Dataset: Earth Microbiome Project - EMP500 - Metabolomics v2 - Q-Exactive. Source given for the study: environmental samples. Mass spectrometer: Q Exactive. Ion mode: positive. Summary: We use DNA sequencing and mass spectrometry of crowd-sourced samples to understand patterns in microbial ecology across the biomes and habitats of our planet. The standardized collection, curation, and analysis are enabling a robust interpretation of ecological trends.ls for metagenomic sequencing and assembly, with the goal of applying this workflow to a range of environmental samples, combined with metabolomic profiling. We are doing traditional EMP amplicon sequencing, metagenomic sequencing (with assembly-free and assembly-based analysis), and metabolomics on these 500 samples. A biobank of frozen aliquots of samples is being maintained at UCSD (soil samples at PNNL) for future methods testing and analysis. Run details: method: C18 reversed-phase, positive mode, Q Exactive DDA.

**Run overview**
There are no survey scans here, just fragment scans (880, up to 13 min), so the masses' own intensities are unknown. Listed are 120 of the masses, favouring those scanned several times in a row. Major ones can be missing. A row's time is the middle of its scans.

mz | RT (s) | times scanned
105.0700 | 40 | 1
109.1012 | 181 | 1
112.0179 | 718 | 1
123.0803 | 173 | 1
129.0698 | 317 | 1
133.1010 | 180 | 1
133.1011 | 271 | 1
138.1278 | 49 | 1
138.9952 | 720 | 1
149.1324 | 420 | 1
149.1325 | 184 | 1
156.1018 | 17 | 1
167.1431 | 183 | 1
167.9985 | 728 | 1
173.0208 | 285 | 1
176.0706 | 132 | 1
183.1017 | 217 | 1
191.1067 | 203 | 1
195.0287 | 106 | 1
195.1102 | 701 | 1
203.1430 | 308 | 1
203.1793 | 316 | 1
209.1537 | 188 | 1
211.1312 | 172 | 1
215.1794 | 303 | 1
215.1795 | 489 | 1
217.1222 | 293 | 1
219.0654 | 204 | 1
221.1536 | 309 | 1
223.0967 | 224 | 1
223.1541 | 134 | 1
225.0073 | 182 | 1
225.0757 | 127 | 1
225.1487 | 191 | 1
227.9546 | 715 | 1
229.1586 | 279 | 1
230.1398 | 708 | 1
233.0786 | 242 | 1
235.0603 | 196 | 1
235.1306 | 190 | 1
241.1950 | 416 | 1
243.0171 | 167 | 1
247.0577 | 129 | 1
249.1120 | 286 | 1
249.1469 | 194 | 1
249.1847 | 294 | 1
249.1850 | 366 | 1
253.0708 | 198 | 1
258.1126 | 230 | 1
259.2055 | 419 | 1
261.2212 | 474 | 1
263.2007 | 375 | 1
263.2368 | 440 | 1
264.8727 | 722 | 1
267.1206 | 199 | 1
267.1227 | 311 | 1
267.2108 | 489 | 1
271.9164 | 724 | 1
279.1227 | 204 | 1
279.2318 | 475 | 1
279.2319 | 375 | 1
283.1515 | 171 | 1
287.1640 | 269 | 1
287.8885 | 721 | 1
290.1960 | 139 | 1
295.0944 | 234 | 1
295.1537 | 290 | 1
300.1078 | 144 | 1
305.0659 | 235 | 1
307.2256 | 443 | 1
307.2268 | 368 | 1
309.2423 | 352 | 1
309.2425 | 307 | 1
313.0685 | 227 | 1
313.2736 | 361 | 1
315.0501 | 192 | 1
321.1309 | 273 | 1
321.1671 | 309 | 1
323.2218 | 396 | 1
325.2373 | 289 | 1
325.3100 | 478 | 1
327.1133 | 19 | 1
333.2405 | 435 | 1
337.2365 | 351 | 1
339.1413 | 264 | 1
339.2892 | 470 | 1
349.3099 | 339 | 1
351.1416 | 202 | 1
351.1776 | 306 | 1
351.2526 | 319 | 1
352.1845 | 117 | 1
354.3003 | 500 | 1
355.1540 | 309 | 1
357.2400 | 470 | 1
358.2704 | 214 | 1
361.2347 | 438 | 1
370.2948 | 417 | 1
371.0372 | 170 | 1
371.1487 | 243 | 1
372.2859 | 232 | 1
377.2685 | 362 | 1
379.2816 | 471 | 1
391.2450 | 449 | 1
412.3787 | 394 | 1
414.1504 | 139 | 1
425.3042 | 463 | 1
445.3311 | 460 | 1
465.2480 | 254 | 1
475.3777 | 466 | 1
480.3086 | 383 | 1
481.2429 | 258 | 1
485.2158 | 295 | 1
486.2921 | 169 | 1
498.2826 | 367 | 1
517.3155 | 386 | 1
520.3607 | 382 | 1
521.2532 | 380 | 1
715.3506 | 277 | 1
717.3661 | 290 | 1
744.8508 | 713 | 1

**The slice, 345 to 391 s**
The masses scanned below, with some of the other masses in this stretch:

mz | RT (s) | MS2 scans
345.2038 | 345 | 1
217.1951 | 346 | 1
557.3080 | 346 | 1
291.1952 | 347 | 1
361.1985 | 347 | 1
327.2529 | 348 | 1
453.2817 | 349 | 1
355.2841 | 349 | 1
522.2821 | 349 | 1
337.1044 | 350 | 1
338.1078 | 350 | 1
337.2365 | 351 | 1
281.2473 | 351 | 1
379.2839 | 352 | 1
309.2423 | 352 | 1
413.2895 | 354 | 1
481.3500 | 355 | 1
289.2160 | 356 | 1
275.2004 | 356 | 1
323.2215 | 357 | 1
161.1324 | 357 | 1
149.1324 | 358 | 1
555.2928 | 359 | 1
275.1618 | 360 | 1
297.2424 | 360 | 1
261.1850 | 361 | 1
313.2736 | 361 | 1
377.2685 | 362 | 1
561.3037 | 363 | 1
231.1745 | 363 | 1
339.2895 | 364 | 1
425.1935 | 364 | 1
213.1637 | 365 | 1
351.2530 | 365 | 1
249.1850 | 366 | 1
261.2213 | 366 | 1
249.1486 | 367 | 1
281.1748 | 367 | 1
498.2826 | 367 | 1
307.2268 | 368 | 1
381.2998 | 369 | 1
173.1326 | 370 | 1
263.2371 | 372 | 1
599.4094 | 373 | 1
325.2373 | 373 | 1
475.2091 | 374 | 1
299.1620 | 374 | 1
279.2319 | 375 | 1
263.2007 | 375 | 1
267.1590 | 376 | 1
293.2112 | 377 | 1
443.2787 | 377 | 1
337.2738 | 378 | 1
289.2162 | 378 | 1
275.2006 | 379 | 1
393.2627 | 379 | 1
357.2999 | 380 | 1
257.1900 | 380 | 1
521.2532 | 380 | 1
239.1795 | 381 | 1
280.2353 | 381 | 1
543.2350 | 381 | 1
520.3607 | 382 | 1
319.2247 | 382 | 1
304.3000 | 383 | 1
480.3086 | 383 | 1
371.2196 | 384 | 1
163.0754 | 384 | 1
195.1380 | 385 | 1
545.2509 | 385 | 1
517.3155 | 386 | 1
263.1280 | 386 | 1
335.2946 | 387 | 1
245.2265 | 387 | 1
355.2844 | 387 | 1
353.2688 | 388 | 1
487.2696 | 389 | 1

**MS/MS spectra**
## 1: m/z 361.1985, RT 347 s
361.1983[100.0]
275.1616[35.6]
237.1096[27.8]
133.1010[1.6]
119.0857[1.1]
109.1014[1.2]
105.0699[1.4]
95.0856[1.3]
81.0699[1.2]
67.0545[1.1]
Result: Likely formula C19H30O5 ([M+Na]+, ion C19H30NaO5+). Confidence 0.94.
Annotated peaks:
- 133.1010: C10H13+
- 237.1096: C11H18NaO4+
- 275.1616: C15H24NaO3+
- 361.1983: precursor

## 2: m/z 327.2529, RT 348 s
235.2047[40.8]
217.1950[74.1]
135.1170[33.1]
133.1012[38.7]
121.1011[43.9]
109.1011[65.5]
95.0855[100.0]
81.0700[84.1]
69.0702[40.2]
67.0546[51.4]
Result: A weak lead: MG 16:2, C19H34O4, [M+H]+. Confidence 0.68.
Annotated peaks:
- 67.0546: C5H7+
- 69.0702: C5H9+
- 81.0700: C6H9+
- 95.0855: C7H11+
- 109.1011: C8H13+
- 133.1012: C10H13+
- 135.1170: C10H15+
- 217.1950: C16H25+
- 235.2047: C16H27O+

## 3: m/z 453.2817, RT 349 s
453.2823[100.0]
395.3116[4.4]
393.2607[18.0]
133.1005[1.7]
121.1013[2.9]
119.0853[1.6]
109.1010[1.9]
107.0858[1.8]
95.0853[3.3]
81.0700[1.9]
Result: Best ion formula, uncertain: C23H42NaO7+. Confidence 0.78.
Annotated peaks:
- 81.0700: C6H9+
- 95.0853: C7H11+
- 107.0858: C8H11+
- 109.1010: C8H13+
- 119.0853: C9H11+
- 133.1005: C10H13+
- 393.2607: C21H38NaO5+
- 453.2823: precursor

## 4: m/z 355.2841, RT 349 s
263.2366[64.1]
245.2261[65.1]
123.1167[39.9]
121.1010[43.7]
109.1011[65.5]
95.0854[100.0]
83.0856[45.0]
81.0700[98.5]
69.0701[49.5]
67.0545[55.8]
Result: Likely formula C21H38O4 ([M+H]+, ion C21H39O4+). Confidence 0.97.
Annotated peaks:
- 67.0545: C5H7+
- 69.0701: C5H9+
- 81.0700: C6H9+
- 83.0856: C6H11+
- 95.0854: C7H11+
- 109.1011: C8H13+
- 123.1167: C9H15+
- 245.2261: C18H29+
- 263.2366: C18H31O+

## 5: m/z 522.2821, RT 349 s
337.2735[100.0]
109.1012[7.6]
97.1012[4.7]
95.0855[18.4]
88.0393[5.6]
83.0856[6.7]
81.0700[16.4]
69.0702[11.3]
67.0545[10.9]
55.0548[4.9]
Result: Composition C24H45NO9P+; not identified further. Confidence 0.99.
Annotated peaks:
- 55.0548: C4H7+
- 67.0545: C5H7+
- 69.0702: C5H9+
- 81.0700: C6H9+
- 83.0856: C6H11+
- 88.0393: C3H6NO2+
- 95.0855: C7H11+
- 97.1012: C7H13+
- 109.1012: C8H13+
- 337.2735: C21H37O3+

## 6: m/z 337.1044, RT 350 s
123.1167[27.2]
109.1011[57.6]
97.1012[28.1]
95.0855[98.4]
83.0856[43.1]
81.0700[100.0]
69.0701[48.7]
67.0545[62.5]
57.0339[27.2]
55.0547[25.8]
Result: Likely formula C18H18O5 ([M+Na]+, ion C18H18NaO5+). Confidence 0.77.
Annotated peaks:
- 55.0547: C4H7+
- 57.0339: C3H5O+
- 67.0545: C5H7+
- 69.0701: C5H9+
- 81.0700: C6H9+
- 83.0856: C6H11+
- 95.0855: C7H11+
- 97.1012: C7H13+
- 109.1011: C8H13+

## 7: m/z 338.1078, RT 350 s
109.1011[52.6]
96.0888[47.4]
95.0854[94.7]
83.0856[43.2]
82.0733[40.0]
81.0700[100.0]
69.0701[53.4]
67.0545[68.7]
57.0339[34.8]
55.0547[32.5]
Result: Best ion formula, uncertain: C18H18NaO5+. What was isolated is the M+1 isotope of that ion. Confidence 0.75.

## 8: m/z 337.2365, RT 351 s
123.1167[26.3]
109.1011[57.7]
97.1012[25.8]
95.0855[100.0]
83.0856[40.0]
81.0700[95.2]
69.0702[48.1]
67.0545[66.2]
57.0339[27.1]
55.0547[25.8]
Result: Best ion formula, uncertain: C18H34NaO4+. Confidence 0.53.
Annotated peaks:
- 55.0547: C4H7+
- 57.0339: C3H5O+
- 67.0545: C5H7+
- 69.0702: C5H9+
- 81.0700: C6H9+
- 83.0856: C6H11+
- 95.0855: C7H11+
- 97.1012: C7H13+
- 109.1011: C8H13+
- 123.1167: C9H15+

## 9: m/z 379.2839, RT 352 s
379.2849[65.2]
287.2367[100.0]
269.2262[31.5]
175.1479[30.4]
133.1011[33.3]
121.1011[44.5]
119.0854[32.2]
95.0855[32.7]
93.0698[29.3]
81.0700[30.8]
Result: Likely formula C23H38O4 ([M+H]+, ion C23H39O4+). Confidence 0.99.
Annotated peaks:
- 81.0700: C6H9+
- 93.0698: C7H9+
- 95.0855: C7H11+
- 119.0854: C9H11+
- 133.1011: C10H13+
- 175.1479: C13H19+
- 269.2262: C20H29+
- 287.2367: C20H31O+
- 379.2849: precursor

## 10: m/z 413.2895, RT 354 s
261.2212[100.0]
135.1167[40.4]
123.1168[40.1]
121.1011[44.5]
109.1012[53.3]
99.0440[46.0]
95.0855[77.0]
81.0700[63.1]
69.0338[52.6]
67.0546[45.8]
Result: Likely formula C23H40O6 ([M+H]+, ion C23H41O6+). Confidence 0.94.
Annotated peaks:
- 67.0546: C5H7+
- 69.0338: C4H5O+
- 81.0700: C6H9+
- 95.0855: C7H11+
- 99.0440: C5H7O2+
- 109.1012: C8H13+
- 123.1168: C9H15+
- 135.1167: C10H15+
- 261.2212: C18H29O+

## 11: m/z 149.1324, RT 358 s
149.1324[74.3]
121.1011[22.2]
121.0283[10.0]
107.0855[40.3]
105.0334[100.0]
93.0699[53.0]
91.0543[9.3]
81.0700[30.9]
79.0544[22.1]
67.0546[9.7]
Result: Composition C11H17+; not identified further. Confidence 1.00.
Annotated peaks:
- 67.0546: C5H7+
- 79.0544: C6H7+
- 81.0700: C6H9+
- 91.0543: C7H7+
- 93.0699: C7H9+
- 107.0855: C8H11+
- 149.1324: precursor

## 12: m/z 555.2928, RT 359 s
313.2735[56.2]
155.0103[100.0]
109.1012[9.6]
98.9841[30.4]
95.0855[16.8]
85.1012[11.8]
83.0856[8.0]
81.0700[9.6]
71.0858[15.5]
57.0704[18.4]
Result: Probably LPI 16:0, C25H49O12P, as [M+H-H2O]+. Confidence 0.83.
Annotated peaks:
- 57.0704: C4H9+
- 71.0858: C5H11+
- 81.0700: C6H9+
- 83.0856: C6H11+
- 85.1012: C6H13+
- 95.0855: C7H11+
- 98.9841: H4O4P+
- 109.1012: C8H13+
- 155.0103: C3H8O5P+
- 313.2735: C19H37O3+

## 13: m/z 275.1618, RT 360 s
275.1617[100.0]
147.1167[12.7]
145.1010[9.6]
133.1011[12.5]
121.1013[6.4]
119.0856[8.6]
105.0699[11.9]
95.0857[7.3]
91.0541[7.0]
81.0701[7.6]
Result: Best ion formula, uncertain: C15H24NaO3+. Confidence 0.78.
Annotated peaks:
- 81.0701: C6H9+
- 91.0541: C7H7+
- 95.0857: C7H11+
- 105.0699: C8H9+
- 119.0856: C9H11+
- 133.1011: C10H13+
- 145.1010: C11H13+
- 147.1167: C11H15+
- 275.1617: precursor

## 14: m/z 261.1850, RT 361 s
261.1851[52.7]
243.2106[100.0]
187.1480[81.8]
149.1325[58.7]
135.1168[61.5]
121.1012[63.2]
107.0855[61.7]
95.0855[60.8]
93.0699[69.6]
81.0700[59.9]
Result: Composition C17H25O2+; not identified further. Confidence 1.00.
Annotated peaks:
- 81.0700: C6H9+
- 93.0699: C7H9+
- 95.0855: C7H11+
- 107.0855: C8H11+
- 135.1168: C10H15+
- 149.1325: C11H17+
- 187.1480: C14H19+
- 261.1851: precursor

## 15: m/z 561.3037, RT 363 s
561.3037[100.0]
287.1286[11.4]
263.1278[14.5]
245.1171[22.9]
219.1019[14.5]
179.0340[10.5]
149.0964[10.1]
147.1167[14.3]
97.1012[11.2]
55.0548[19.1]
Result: Low-mass fragments fit 149.0964 C10H13O+, 147.1167 C11H15+, 97.1012 C7H13+.

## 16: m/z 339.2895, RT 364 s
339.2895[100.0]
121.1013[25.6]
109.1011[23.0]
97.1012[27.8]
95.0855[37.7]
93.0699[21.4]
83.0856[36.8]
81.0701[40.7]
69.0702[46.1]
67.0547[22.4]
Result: [M+H-H2O]+ of MG 18:1, C21H40O4; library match, given at the level the spectrum supports. Double-bond position and branching are not determined.
Annotated peaks:
- 67.0547: C5H7+
- 69.0702: C5H9+
- 81.0701: C6H9+
- 83.0856: C6H11+
- 93.0699: C7H9+
- 95.0855: C7H11+
- 97.1012: C7H13+
- 109.1011: C8H13+
- 339.2895: precursor

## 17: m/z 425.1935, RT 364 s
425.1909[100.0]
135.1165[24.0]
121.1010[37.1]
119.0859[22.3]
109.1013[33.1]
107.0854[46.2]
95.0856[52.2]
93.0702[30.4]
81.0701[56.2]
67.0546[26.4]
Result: Best ion formula, uncertain: C23H30NaO6+. Confidence 0.53.
Annotated peaks:
- 67.0546: C5H7+
- 81.0701: C6H9+
- 93.0702: C7H9+
- 95.0856: C7H11+
- 107.0854: C8H11+
- 109.1013: C8H13+
- 119.0859: C9H11+
- 135.1165: C10H15+
- 425.1909: precursor

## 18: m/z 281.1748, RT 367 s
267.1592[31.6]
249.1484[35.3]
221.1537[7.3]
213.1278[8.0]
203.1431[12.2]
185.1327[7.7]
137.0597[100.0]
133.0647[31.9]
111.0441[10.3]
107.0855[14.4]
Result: Likely formula C16H24O4 ([M+H]+, ion C16H25O4+). Confidence 0.85.
Annotated peaks:
- 107.0855: C8H11+
- 111.0441: C6H7O2+
- 133.0647: C9H9O+
- 137.0597: C8H9O2+
- 185.1327: C14H17+
- 203.1431: C14H19O+
- 213.1278: C15H17O+
- 221.1537: C14H21O2+
- 249.1484: C15H21O3+
- 267.1592: C15H23O4+

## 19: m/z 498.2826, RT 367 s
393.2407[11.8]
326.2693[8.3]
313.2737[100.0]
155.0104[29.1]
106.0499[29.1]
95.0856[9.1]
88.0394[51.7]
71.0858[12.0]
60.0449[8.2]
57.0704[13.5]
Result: A weak lead: LPS 16:0, C22H44NO9P, [M+H]+. Confidence 0.61.
Annotated peaks:
- 57.0704: C4H9+
- 60.0449: C2H6NO+
- 71.0858: C5H11+
- 88.0394: C3H6NO2+
- 95.0856: C7H11+
- 106.0499: C3H8NO3+
- 155.0104: C3H8O5P+
- 313.2737: C19H37O3+
- 326.2693: C19H36NO3+
- 393.2407: C19H38O6P+

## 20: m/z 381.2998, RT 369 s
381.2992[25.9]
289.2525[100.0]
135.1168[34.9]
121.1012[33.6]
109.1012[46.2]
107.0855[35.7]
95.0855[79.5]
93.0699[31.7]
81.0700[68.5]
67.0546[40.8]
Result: Likely formula C23H40O4 ([M+H]+, ion C23H41O4+). Confidence 0.97.
Annotated peaks:
- 67.0546: C5H7+
- 81.0700: C6H9+
- 93.0699: C7H9+
- 95.0855: C7H11+
- 107.0855: C8H11+
- 109.1012: C8H13+
- 135.1168: C10H15+
- 289.2525: C20H33O+
- 381.2992: precursor

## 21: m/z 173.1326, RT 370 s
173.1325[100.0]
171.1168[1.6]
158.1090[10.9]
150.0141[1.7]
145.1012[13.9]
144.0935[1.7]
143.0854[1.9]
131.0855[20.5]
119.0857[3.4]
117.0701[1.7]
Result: Composition C13H17+; not identified further. Confidence 1.00.
Annotated peaks:
- 117.0701: C9H9+
- 119.0857: C9H11+
- 131.0855: C10H11+
- 143.0854: C11H11+
- 145.1012: C11H13+
- 158.1090: C12H14+•
- 173.1325: precursor

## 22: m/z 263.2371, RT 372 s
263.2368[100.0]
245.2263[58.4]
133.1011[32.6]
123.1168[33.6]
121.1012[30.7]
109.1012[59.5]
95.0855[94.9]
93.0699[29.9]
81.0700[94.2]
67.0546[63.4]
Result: Composition C18H31O+; not identified further. Confidence 1.00. Likely class: Fatty Acyls.
Annotated peaks:
- 67.0546: C5H7+
- 81.0700: C6H9+
- 93.0699: C7H9+
- 95.0855: C7H11+
- 109.1012: C8H13+
- 123.1168: C9H15+
- 133.1011: C10H13+
- 245.2263: C18H29+
- 263.2368: precursor

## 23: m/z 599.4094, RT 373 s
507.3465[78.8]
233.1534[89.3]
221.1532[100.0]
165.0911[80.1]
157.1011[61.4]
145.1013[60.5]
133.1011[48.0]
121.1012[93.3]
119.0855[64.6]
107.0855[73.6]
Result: Composition C40H55O4+; not identified further. Confidence 0.99.
Annotated peaks:
- 107.0855: C8H11+
- 119.0855: C9H11+
- 133.1011: C10H13+
- 145.1013: C11H13+
- 157.1011: C12H13+
- 165.0911: C10H13O2+
- 221.1532: C14H21O2+
- 233.1534: C15H21O2+
- 507.3465: C33H47O4+

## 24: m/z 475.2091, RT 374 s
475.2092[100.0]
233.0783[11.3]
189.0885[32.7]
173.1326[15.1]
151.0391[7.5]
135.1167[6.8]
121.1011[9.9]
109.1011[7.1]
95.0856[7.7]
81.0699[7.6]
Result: Best ion formula, uncertain: C27H32NaO6+. This ion alone may not settle the call. Confidence 0.57.
Annotated peaks:
- 81.0699: C6H9+
- 95.0856: C7H11+
- 109.1011: C8H13+
- 135.1167: C10H15+
- 151.0391: C8H7O3+
- 173.1326: C13H17+
- 189.0885: C10H14NaO2+
- 233.0783: C11H14NaO4+
- 475.2092: precursor

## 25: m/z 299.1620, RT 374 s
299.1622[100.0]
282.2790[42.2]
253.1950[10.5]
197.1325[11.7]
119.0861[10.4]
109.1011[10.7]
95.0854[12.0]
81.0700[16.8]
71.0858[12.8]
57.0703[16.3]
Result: Best ion formula, uncertain: C17H24NaO3+. This ion alone may not settle the call. Confidence 0.85.
Annotated peaks:
- 57.0703: C4H9+
- 71.0858: C5H11+
- 81.0700: C6H9+
- 95.0854: C7H11+
- 109.1011: C8H13+
- 119.0861: C9H11+
- 197.1325: C15H17+
- 299.1622: precursor

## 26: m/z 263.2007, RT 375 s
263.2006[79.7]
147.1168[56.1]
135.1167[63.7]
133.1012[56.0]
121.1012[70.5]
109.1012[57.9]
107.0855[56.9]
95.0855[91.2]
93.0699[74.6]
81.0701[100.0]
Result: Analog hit: FA 18:4 | [M+H]+ | delta -14.0157 | -CH2. Likely C17H26O2, observed as [M+H]+. Reads as one CH2 fewer (demethylated form or lower homolog). The scaffold is a hypothesis.
Annotated peaks:
- 81.0701: C6H9+
- 93.0699: C7H9+
- 95.0855: C7H11+
- 107.0855: C8H11+
- 109.1012: C8H13+
- 133.1012: C10H13+
- 135.1167: C10H15+
- 147.1168: C11H15+
- 263.2006: precursor

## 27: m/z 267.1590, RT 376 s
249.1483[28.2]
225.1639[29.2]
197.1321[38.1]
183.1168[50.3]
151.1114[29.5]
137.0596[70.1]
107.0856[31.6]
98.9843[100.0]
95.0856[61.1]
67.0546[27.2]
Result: Likely formula C15H22O4 ([M+H]+, ion C15H23O4+). Confidence 0.70.
Annotated peaks:
- 67.0546: C5H7+
- 95.0856: C7H11+
- 107.0856: C8H11+
- 137.0596: C8H9O2+
- 151.1114: C10H15O+
- 183.1168: C14H15+
- 249.1483: C15H21O3+

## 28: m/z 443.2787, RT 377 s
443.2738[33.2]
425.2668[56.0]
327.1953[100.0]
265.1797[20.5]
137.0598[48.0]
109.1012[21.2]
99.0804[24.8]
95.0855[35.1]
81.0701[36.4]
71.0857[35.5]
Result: Composition C27H39O5+; not identified further. Confidence 0.98.
Annotated peaks:
- 71.0857: C5H11+
- 81.0701: C6H9+
- 95.0855: C7H11+
- 99.0804: C6H11O+
- 109.1012: C8H13+
- 137.0598: C8H9O2+
- 265.1797: C16H25O3+
- 327.1953: C21H27O3+
- 443.2738: precursor

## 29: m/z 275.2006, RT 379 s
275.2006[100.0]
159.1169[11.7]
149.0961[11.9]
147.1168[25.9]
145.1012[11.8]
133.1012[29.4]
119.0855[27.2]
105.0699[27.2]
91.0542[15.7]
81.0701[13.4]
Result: Composition C18H27O2+; not identified further. Confidence 1.00.
Annotated peaks:
- 81.0701: C6H9+
- 91.0542: C7H7+
- 105.0699: C8H9+
- 119.0855: C9H11+
- 133.1012: C10H13+
- 145.1012: C11H13+
- 147.1168: C11H15+
- 149.0961: C10H13O+
- 159.1169: C12H15+
- 275.2006: precursor

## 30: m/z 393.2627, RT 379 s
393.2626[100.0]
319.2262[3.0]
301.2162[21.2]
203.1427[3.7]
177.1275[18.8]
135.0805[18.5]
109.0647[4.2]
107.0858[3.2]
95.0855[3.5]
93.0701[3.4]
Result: Ranked ion formulas (unconfirmed): C23H37O5+ 0.69. If C23H37O5+: assigned product ions: 319.2262 C20H31O3+, 301.2162 C20H29O2+, 203.1427 C14H19O+, 177.1275 C12H17O+, 135.0805 C9H11O+, 109.0647 C7H9O+, 107.0858 C8H11+, 95.0855 C7H11+, 93.0701 C7H9+.

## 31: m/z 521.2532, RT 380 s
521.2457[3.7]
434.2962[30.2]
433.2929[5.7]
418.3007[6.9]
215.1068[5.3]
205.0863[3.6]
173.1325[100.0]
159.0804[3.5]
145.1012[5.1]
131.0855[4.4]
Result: Best ion formula, uncertain: C31H37O7+. Confidence 0.61.
Annotated peaks:
- 131.0855: C10H11+
- 145.1012: C11H13+
- 173.1325: C13H17+
- 215.1068: C14H15O2+

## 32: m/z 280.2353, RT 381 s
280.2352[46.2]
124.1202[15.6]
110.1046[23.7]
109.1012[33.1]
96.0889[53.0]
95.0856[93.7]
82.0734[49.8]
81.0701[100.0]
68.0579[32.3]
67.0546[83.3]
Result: Composition C18H31O2+; not identified further. What was isolated is the M+1 isotope of that ion. Confidence 0.98.

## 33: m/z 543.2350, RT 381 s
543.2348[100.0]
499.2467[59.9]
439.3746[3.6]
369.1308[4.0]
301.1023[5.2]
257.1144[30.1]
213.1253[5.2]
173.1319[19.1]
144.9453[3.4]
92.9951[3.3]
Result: Ranked ion formulas (unconfirmed): C31H36NaO7+ 0.53. If right, neutral C31H36O7, [M+Na]+. If C31H36NaO7+: fragment formulas: 499.2467 C30H36NaO5+, 369.1308 C19H22NaO6+, 257.1144 C14H18NaO3+, 213.1253 C13H18NaO+, 173.1319 C13H17+, 92.9951 C3H2NaO2+.

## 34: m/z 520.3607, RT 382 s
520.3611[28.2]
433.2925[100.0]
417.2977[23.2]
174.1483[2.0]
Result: Best ion formula, uncertain: C28H51NNaO6+. This scan alone may not settle the call. Confidence 0.69.
Annotated peaks:
- 417.2977: C24H42NaO4+
- 433.2925: C24H42NaO5+
- 520.3611: precursor

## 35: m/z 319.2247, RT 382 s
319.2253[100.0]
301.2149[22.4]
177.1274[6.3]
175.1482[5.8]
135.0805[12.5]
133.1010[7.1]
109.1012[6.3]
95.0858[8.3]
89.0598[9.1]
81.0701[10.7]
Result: Likely formula C18H32O3 ([M+Na]+, ion C18H32NaO3+). This scan alone may not settle the call. Confidence 0.72.
Annotated peaks:
- 81.0701: C6H9+
- 95.0858: C7H11+
- 109.1012: C8H13+
- 133.1010: C10H13+
- 135.0805: C9H11O+
- 175.1482: C13H19+
- 177.1274: C12H17O+
- 319.2253: precursor

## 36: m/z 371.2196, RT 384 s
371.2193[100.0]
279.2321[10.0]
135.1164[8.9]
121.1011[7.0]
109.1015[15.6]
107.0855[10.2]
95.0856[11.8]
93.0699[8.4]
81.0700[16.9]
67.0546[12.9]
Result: Best ion formula, uncertain: C21H32NaO4+. This scan alone may not settle the call. Confidence 0.75.
Annotated peaks:
- 67.0546: C5H7+
- 81.0700: C6H9+
- 93.0699: C7H9+
- 95.0856: C7H11+
- 107.0855: C8H11+
- 109.1015: C8H13+
- 135.1164: C10H15+
- 279.2321: C18H31O2+
- 371.2193: precursor

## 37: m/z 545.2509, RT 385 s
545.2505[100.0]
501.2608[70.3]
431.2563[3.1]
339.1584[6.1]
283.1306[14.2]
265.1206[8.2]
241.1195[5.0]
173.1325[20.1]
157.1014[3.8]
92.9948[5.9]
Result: Likely formula C31H38O7 ([M+Na]+, ion C31H38NaO7+). Confidence 0.97.
Chance of each structure for C31H38O7 [M+Na]+:
- Calbistrin E, CC(C=CC=C(C)C(O)C(C)C(=O)OC1CC(C)C=C2C=CC3(C)OC=CC(=O)C3(C)C21)=CC=CC(=O)O, p=0.45
- other, p=0.55
Annotated peaks:
- 92.9948: C3H2NaO2+
- 157.1014: C12H13+
- 173.1325: C13H17+
- 241.1195: C14H18NaO2+
- 265.1206: C16H18NaO2+
- 283.1306: C16H20NaO3+
- 339.1584: C21H23O4+
- 431.2563: C27H36NaO3+
- 501.2608: C30H38NaO5+
- 545.2505: precursor

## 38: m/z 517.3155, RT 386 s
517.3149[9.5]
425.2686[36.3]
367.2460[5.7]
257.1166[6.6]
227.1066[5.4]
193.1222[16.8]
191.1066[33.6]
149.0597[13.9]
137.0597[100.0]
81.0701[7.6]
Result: Composition C30H45O7+; not identified further. Confidence 0.98.
Annotated peaks:
- 81.0701: C6H9+
- 137.0597: C8H9O2+
- 149.0597: C9H9O2+
- 191.1066: C12H15O2+
- 193.1222: C12H17O2+
- 227.1066: C15H15O2+
- 257.1166: C16H17O3+
- 425.2686: C27H37O4+
- 517.3149: precursor

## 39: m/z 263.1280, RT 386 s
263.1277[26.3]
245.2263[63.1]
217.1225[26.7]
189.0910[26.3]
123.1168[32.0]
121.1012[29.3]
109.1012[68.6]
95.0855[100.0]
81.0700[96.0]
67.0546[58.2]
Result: Composition C15H19O4+; not identified further. Confidence 0.99.
Annotated peaks:
- 67.0546: C5H7+
- 81.0700: C6H9+
- 95.0855: C7H11+
- 109.1012: C8H13+
- 123.1168: C9H15+
- 189.0910: C12H13O2+
- 217.1225: C14H17O2+
- 263.1277: precursor

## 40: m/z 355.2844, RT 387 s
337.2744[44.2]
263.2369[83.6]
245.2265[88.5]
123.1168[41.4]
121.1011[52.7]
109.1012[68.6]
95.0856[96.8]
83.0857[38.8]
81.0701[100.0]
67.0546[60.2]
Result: Likely formula C21H38O4 ([M+H]+, ion C21H39O4+). Confidence 0.97.
Annotated peaks:
- 67.0546: C5H7+
- 81.0701: C6H9+
- 83.0857: C6H11+
- 95.0856: C7H11+
- 109.1012: C8H13+
- 123.1168: C9H15+
- 245.2265: C18H29+
- 263.2369: C18H31O+
- 337.2744: C21H37O3+

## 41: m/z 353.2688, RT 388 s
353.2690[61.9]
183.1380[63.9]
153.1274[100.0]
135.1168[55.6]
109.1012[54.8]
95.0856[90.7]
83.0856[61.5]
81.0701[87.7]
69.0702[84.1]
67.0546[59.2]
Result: A weak lead: MG 18:2;O, C21H38O5, [M+H-H2O]+. Confidence 0.53.
Annotated peaks:
- 67.0546: C5H7+
- 69.0702: C5H9+
- 81.0701: C6H9+
- 83.0856: C6H11+
- 95.0856: C7H11+
- 109.1012: C8H13+
- 135.1168: C10H15+
- 153.1274: C10H17O+
- 183.1380: C11H19O2+
- 353.2690: precursor

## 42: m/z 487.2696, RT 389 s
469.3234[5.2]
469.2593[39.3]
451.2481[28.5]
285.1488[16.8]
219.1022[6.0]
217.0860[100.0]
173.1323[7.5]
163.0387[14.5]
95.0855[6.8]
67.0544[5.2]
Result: Best ion formula, uncertain: C28H39O7+. Confidence 0.81.
Annotated peaks:
- 67.0544: C5H7+
- 95.0855: C7H11+
- 163.0387: C9H7O3+
- 173.1323: C13H17+
- 217.0860: C13H13O3+
- 219.1022: C13H15O3+
- 285.1488: C18H21O3+
- 451.2481: C28H35O5+
- 469.2593: C28H37O6+

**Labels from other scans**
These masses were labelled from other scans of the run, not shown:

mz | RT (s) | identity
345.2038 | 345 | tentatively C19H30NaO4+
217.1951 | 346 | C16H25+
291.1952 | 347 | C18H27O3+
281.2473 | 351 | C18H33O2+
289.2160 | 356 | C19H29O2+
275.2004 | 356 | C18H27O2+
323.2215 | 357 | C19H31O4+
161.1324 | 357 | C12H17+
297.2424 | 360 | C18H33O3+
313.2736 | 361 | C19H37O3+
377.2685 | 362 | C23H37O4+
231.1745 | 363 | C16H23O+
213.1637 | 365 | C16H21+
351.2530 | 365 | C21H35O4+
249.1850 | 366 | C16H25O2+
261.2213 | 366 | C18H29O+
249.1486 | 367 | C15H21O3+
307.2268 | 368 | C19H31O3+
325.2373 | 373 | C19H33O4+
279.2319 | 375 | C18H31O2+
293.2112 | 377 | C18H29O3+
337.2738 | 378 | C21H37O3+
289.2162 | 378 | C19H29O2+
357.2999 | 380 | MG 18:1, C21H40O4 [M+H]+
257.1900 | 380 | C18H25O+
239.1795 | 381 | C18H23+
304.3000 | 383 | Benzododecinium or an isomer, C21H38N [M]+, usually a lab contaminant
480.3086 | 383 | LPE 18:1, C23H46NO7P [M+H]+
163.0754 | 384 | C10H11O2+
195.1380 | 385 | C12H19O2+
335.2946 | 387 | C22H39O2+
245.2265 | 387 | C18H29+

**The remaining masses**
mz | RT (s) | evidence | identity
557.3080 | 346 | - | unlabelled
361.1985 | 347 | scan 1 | probably C19H30O5 [M+Na]+
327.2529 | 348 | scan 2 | tentatively MG 16:2, C19H34O4 [M+H]+
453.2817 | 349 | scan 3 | tentatively C23H42NaO7+
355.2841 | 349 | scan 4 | probably C21H38O4 [M+H]+
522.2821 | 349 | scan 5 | C24H45NO9P+
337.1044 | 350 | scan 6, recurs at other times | probably C18H18O5 [M+Na]+ (perhaps background, or a peak's tail)
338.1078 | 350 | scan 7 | perhaps an isotope peak of C18H18NaO5+
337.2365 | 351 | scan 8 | tentatively C18H34NaO4+
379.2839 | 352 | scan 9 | probably C23H38O4 [M+H]+
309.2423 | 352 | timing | probably [M+H-H2O]+ of the molecule that gives 327.2529 (tentatively MG 16:2)
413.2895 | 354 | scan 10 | probably C23H40O6 [M+H]+
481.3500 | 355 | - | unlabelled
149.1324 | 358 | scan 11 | C11H17+
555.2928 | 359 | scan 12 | likely LPI 16:0, C25H49O12P [M+H-H2O]+
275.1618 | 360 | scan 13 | tentatively C15H24NaO3+
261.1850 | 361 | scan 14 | C17H25O2+
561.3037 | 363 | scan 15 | unlabelled
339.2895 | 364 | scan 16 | putatively MG 18:1, C21H40O4 [M+H-H2O]+
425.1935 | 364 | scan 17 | tentatively C23H30NaO6+
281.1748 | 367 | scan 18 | probably C16H24O4 [M+H]+
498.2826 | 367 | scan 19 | tentatively LPS 16:0, C22H44NO9P [M+H]+
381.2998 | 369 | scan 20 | probably C23H40O4 [M+H]+
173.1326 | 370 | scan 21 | C13H17+
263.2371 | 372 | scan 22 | C18H31O+
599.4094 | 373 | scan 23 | C40H55O4+
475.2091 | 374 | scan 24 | tentatively C27H32NaO6+
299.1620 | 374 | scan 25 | tentatively C17H24NaO3+
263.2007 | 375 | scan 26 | probably C17H26O2 [M+H]+
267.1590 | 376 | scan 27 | probably C15H22O4 [M+H]+
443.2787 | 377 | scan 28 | C27H39O5+
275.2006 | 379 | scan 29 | C18H27O2+
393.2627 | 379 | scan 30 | unlabelled
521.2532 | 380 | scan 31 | tentatively C31H37O7+
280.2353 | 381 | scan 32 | perhaps an isotope peak of C18H31O2+
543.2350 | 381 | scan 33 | unlabelled
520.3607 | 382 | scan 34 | tentatively C28H51NNaO6+
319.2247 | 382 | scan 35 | probably C18H32O3 [M+Na]+
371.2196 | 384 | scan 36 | tentatively C21H32NaO4+
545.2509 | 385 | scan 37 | probably C31H38O7 [M+Na]+
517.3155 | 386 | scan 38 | C30H45O7+
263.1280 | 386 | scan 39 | C15H19O4+
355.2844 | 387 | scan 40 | probably C21H38O4 [M+H]+
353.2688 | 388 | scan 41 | tentatively MG 18:2;O, C21H38O5 [M+H-H2O]+
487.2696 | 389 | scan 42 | tentatively C28H39O7+

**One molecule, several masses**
- At 348 s, 2 masses probably come from one molecule, tentatively MG 16:2 (C19H34O4): 327.2529 [M+H]+ and 309.2423 [M+H-H2O]+.